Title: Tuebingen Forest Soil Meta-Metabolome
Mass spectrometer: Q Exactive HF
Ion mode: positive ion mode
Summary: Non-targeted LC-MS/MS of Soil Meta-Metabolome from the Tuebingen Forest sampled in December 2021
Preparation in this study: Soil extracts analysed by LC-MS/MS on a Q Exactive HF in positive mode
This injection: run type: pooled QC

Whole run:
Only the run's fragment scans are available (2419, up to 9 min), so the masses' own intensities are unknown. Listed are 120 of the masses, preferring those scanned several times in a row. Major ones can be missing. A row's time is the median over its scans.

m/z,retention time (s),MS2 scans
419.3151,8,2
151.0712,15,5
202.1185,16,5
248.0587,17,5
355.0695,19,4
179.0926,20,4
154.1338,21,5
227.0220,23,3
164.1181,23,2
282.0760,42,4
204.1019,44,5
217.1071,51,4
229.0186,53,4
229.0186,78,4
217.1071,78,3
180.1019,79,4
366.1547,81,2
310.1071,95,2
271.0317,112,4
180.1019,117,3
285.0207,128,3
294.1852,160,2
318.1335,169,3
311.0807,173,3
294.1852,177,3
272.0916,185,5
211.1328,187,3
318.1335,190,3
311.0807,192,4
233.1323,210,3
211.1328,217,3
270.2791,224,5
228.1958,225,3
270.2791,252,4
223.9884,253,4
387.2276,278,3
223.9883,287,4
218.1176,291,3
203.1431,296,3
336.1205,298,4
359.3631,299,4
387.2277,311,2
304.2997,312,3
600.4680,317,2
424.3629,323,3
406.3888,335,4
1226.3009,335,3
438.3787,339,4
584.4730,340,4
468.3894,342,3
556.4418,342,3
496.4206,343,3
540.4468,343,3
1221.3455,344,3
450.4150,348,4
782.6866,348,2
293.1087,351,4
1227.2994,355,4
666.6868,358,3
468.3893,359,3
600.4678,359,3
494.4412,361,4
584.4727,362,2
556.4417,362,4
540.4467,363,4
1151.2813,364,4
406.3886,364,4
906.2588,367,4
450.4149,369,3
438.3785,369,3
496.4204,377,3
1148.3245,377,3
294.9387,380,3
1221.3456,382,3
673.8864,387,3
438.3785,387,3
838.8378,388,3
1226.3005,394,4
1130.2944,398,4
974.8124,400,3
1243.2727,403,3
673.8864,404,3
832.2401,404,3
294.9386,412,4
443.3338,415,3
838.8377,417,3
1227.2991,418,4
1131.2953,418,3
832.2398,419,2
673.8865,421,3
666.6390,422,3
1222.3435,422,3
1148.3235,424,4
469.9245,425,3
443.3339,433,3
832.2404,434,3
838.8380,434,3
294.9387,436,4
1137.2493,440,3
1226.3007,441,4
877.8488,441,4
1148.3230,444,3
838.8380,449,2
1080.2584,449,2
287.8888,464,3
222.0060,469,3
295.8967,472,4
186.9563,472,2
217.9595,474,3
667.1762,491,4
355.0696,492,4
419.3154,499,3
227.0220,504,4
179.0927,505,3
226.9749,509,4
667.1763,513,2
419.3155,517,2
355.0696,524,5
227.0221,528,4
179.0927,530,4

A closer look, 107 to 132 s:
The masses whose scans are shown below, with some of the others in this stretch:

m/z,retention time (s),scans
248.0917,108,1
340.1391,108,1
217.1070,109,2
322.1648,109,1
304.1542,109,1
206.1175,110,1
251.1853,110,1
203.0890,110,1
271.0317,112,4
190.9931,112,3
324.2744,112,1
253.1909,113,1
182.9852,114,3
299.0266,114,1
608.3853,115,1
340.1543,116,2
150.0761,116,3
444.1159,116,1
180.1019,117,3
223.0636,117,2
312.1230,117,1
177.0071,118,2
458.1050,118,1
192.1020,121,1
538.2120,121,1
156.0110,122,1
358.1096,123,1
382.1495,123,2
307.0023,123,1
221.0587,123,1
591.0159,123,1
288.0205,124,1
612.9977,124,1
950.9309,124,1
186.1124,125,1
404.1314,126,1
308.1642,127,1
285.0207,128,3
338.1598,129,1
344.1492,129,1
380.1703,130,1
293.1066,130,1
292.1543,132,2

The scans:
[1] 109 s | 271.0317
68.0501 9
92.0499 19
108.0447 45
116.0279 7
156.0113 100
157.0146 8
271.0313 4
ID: [M+H]+ of sulfamethizole (C9H10N4O2S2); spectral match. S(=O)(=O)(Nc1nnc(C)s1)c1ccc(N)cc1.
Peaks: 68.0501 = C4H6N+; 92.0499 = C6H6N+ (piece *c1ccc(N)cc1); 108.0447 = C6H6NO+; 116.0279 = C3H6N3S+; 156.0113 = C6H6NO2S+ (piece *S(=O)(=O)c1ccc(N)cc1); 271.0313 = C9H11N4O2S2+ (precursor)

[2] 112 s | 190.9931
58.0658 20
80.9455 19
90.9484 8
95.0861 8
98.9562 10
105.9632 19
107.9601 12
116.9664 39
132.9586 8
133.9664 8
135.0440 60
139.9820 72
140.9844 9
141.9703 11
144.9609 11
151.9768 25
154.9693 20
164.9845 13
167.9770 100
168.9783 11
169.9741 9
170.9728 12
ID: Reads as inorganic or metal-containing ion. (p = 0.80)

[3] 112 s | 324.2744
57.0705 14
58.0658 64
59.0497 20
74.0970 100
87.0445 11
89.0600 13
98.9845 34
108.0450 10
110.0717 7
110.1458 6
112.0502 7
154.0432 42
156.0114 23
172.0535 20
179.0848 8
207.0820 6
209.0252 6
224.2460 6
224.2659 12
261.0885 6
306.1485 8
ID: Low-mass fragments fit 110.0717 C5H8N3+, 108.0450 C6H6NO+, 89.0600 C4H9O2+, 87.0445 C4H7O2+, 74.0970 C4H12N+, 59.0497 C3H7O+, 57.0705 C4H9+.

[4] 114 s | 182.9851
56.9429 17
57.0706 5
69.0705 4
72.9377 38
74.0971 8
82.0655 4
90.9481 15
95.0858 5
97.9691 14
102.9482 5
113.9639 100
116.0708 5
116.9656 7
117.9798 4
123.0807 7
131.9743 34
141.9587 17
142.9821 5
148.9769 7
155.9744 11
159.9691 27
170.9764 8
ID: Reads as inorganic or metal-containing ion. (p = 0.80)

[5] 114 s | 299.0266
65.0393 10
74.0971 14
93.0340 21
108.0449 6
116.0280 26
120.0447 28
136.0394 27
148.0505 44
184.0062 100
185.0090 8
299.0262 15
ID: Likely formula C10H10N4O3S2 ([M+H]+, ion C10H11N4O3S2+). (p = 0.98). Class: Benzene and substituted derivatives.
Structure candidates for C10H10N4O3S2 [M+H]+, most likely first: Cc1nnc(NS(=O)(=O)c2ccc(NC=O)cc2)s1 (in silico), p=0.22; none of these, p=0.78
Peaks: 65.0393 = C5H5+; 93.0340 = C6H5O+; 108.0449 = C6H6NO+; 116.0280 = C3H6N3S+; 120.0447 = C7H6NO+; 136.0394 = C7H6NO2+; 148.0505 = C7H6N3O+; 184.0062 = C7H6NO3S+; 299.0262 = C10H11N4O3S2+ (precursor)

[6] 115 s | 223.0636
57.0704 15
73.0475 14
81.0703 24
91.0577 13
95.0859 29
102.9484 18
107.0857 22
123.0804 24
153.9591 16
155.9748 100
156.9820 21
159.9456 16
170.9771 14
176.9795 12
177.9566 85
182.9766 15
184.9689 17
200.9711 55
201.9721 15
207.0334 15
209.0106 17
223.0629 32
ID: Low-mass fragments fit 107.0857 C8H11+, 95.0859 C7H11+, 81.0703 C6H9+, 57.0704 C4H9+.

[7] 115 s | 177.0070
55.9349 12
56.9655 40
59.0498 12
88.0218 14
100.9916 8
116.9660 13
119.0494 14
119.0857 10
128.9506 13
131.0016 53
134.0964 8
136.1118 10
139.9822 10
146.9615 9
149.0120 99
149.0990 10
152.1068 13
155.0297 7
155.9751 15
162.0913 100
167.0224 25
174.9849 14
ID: Reads as metal adduct ion. (p = 0.54)

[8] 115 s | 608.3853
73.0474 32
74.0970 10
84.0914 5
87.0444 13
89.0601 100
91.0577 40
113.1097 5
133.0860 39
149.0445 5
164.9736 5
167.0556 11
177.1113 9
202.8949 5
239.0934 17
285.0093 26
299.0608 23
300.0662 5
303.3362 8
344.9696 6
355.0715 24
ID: Tentatively HO-PEG13-OH, OCCOCCOCCOCCOCCOCCOCCOCCOCCOCCOCCOCCOCCO (C26H54O14, [M+NH4]+). (p = 0.64). Class: Organooxygen compounds.
Structure candidates for C26H54O14 [M+NH4]+, most likely first: HO-PEG13-OH, OCCOCCOCCOCCOCCOCCOCCOCCOCCOCCOCCOCCOCCO, p=0.64; none of these, p=0.36
Peaks: 87.0444 = C4H7O2+; 89.0601 = C4H9O2+; 133.0860 = C6H13O3+; 149.0445 = C5H9O5+; 167.0556 = C5H11O6+; 299.0608 = C9H15O11+

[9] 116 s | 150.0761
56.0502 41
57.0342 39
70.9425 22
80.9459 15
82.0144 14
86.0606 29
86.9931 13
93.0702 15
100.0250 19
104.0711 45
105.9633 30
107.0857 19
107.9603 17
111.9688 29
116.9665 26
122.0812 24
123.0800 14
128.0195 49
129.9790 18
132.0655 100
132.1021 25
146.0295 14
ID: Likely formula C5H11NO4 ([M+H]+, ion C5H12NO4+). Some main peaks are unassigned, so the spectrum may be mixed.

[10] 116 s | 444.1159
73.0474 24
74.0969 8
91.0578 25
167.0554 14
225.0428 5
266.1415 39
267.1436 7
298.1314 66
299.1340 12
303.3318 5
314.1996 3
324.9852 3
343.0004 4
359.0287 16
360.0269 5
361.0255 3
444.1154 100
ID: Low-mass fragments fit 74.0969 C4H12N+.

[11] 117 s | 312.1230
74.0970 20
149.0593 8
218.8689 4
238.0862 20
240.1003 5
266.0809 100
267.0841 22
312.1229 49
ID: Likely formula C18H17NO4 ([M+H]+, ion C18H18NO4+). (p = 0.88).
Peaks: 149.0593 = C9H9O2+; 238.0862 = C15H12NO2+; 266.0809 = C16H12NO3+; 312.1229 = C18H18NO4+ (precursor)

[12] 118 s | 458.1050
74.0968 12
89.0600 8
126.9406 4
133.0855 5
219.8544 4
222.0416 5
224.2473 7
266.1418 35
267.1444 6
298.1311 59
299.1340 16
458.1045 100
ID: Low-mass fragments fit 89.0600 C4H9O2+, 74.0968 C4H12N+.

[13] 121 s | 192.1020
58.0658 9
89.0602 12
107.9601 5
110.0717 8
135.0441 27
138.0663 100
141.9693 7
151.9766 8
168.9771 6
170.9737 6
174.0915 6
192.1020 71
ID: Best ion formula, uncertain: C11H14NO2+. The call may need more than this one scan.

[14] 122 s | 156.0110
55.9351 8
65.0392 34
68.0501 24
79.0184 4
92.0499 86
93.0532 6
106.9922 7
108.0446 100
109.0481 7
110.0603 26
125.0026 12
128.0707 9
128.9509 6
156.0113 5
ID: Sulfanilic acid, Nc1ccc(S(=O)(=O)O)cc1; C6H7NO3S, [M+H-H2O]+. No standard was run. (p = 0.96).
Structure candidates for C6H7NO3S [M+H-H2O]+, most likely first: Sulfanilic acid, Nc1ccc(S(=O)(=O)O)cc1, p=0.96; none of these, p=0.04
Peaks: 65.0392 = C5H5+; 68.0501 = C4H6N+; 79.0184 = C5H3O+; 92.0499 = C6H6N+ (piece *c1ccc(N)cc1); 108.0446 = C6H6NO+; 156.0113 = C6H6NO2S+ (precursor)

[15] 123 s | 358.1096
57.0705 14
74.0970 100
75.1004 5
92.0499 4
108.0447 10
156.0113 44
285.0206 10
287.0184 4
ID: Low-mass fragments fit 108.0447 C6H6NO+, 74.0970 C4H12N+.

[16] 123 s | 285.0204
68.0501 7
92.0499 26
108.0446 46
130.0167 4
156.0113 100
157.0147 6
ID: Level 2: Sulfachloropyridazine | C10H9ClN4O2S | [M+H]+ | Nc1ccc(S(=O)(=O)Nc2ccc(Cl)nn2)cc1 The spectrum does not separate it from Sulfaclozine (Nc1ccc(S(=O)(=O)Nc2cncc(Cl)n2)cc1).
Peaks: 68.0501 = C4H6N+; 92.0499 = C6H6N+; 108.0446 = C6H6NO+; 130.0167 = C4H5ClN3+; 156.0113 = C6H6NO2S+

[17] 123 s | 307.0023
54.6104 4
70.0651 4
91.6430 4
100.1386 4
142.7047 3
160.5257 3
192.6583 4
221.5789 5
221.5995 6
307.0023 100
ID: Composition C10H9ClN4NaO2S+; not identified further. Another ion of the same compound would help confirm this.

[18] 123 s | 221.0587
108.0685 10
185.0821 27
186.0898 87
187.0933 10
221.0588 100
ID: Likely formula C10H9ClN4 ([M+H]+, ion C10H10ClN4+). (p = 0.98).
Structure candidates for C10H9ClN4 [M+H]+, most likely first: 4-N-(6-chloropyridazin-3-yl)benzene-1,4-diamine, Nc1ccc(Nc2ccc(Cl)nn2)cc1, p=0.29; 4-N-(5-chloropyrimidin-2-yl)benzene-1,4-diamine, Nc1ccc(Nc2ncc(Cl)cn2)cc1, p=0.04; Nc1ccc(Nc2nccc(Cl)n2)cc1 (in silico), p=0.03; none of these, p=0.64
Peaks: 108.0685 = C6H8N2+•; 185.0821 = C10H9N4+; 186.0898 = C10H10N4+•; 221.0588 = C10H10ClN4+ (precursor)

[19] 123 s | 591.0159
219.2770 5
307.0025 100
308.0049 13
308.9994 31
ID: Appears at about the same time as scan 16, and the two masses fit one molecule, C10H9ClN4O2S, as [M+H]+ there and [2M+Na]+ here. The ion is then C20H18Cl2N8NaO4S2+.

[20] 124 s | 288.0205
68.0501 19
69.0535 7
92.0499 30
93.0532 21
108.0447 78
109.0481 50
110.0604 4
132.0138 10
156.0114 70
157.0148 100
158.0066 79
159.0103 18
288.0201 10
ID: Composition C10H11ClN3O3S+; not identified further. (p = 0.94).
Peaks: 68.0501 = C4H6N+; 92.0499 = C6H6N+; 108.0447 = C6H6NO+; 110.0604 = C6H8NO+; 156.0114 = C6H6NO2S+; 288.0201 = C10H11ClN3O3S+ (precursor)

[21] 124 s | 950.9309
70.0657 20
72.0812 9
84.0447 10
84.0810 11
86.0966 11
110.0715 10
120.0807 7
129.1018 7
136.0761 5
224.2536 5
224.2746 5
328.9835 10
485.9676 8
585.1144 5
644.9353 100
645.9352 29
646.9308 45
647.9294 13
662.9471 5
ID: Low-mass fragments fit 120.0807 C8H10N+, 110.0715 C5H8N3+, 86.0966 C5H12N+, 84.0810 C5H10N+, 84.0447 C4H6NO+, 72.0812 C4H10N+, 70.0657 C4H8N+. Commonly read as 70.0657 (proline immonium), though other structures fit.

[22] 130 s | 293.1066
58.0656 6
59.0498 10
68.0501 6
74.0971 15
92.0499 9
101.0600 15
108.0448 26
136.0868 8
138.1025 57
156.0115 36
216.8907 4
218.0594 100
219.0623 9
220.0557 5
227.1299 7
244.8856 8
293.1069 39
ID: Likely formula C13H16N4O2S ([M+H]+, ion C13H17N4O2S+). (p = 0.97). Class: Benzene and substituted derivatives.
Structure candidates for C13H16N4O2S [M+H]+, most likely first: 4-amino-N-(4,5,6-trimethylpyrimidin-2-yl)benzenesulfonamide, Cc1nc(NS(=O)(=O)c2ccc(N)cc2)nc(C)c1C, p=0.17; CCc1cc(C)nc(NS(=O)(=O)c2ccc(N)cc2)n1, p=0.08; none of these, p=0.75
Peaks: 58.0656 = C3H8N+; 59.0498 = C3H7O+; 68.0501 = C4H6N+; 74.0971 = C4H12N+; 92.0499 = C6H6N+; 101.0600 = C5H9O2+; 108.0448 = C6H6NO+; 136.0868 = C7H10N3+; 138.1025 = C7H12N3+; 156.0115 = C6H6NO2S+; 227.1299 = C13H15N4+; 293.1069 = C13H17N4O2S+ (precursor)

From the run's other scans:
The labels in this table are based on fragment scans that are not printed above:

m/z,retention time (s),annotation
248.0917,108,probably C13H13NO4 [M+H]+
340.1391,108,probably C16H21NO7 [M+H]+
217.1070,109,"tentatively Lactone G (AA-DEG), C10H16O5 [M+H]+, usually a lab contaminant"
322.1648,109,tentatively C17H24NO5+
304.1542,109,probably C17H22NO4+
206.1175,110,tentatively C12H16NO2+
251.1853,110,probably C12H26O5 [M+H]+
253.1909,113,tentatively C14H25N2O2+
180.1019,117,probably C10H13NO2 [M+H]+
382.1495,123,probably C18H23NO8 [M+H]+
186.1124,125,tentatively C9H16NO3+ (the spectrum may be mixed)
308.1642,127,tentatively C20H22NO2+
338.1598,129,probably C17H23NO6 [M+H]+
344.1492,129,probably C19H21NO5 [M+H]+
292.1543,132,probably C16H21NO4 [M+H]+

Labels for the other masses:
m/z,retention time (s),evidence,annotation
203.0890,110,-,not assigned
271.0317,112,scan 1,"putatively sulfamethizole, C9H10N4O2S2 [M+H]+, often an added standard"
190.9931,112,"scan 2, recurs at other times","probably an inorganic or metal-containing ion (perhaps background, or a peak's tail)"
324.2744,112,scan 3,not assigned
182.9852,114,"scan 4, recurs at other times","probably an inorganic or metal-containing ion (perhaps background, or a peak's tail)"
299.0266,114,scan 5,probably C10H10N4O3S2 [M+H]+
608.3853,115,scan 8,"tentatively HO-PEG13-OH, C26H54O14 [M+NH4]+, usually a lab contaminant"
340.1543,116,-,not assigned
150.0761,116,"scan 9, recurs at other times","probably C5H11NO4 [M+H]+ (the spectrum may be mixed) (perhaps background, or a peak's tail)"
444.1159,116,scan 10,not assigned
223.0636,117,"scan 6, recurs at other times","not assigned (perhaps background, or a peak's tail)"
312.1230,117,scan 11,probably C18H17NO4 [M+H]+
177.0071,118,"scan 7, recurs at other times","probably a metal adduct ion (perhaps background, or a peak's tail)"
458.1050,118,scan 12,not assigned
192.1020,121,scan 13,tentatively C11H14NO2+
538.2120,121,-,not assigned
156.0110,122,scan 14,"Sulfanilic acid, C6H7NO3S [M+H-H2O]+, usually a lab contaminant"
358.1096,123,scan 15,not assigned
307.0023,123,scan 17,probably C10H9ClN4NaO2S+
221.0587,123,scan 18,probably C10H9ClN4 [M+H]+
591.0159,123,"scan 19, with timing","probably [2M+Na]+ of the molecule that gives 285.0207 (putatively Sulfachloropyridazine or an isomer), often an added standard"
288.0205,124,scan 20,C10H11ClN3O3S+
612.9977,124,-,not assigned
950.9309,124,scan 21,not assigned
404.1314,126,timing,probably [M+Na]+ of the molecule that gives 382.1495 (C18H23NO8)
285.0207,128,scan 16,"putatively Sulfachloropyridazine or an isomer, C10H9ClN4O2S [M+H]+, often an added standard"
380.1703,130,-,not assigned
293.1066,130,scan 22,probably C13H16N4O2S [M+H]+

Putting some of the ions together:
- At 123 s, 2 masses probably come from one molecule, C18H23NO8: 382.1495 [M+H]+ and 404.1314 [M+Na]+.
- At 128 s, 2 masses probably come from one molecule, putatively Sulfachloropyridazine or an isomer (C10H9ClN4O2S), often an added standard: 285.0207 [M+H]+ and 591.0159 [2M+Na]+.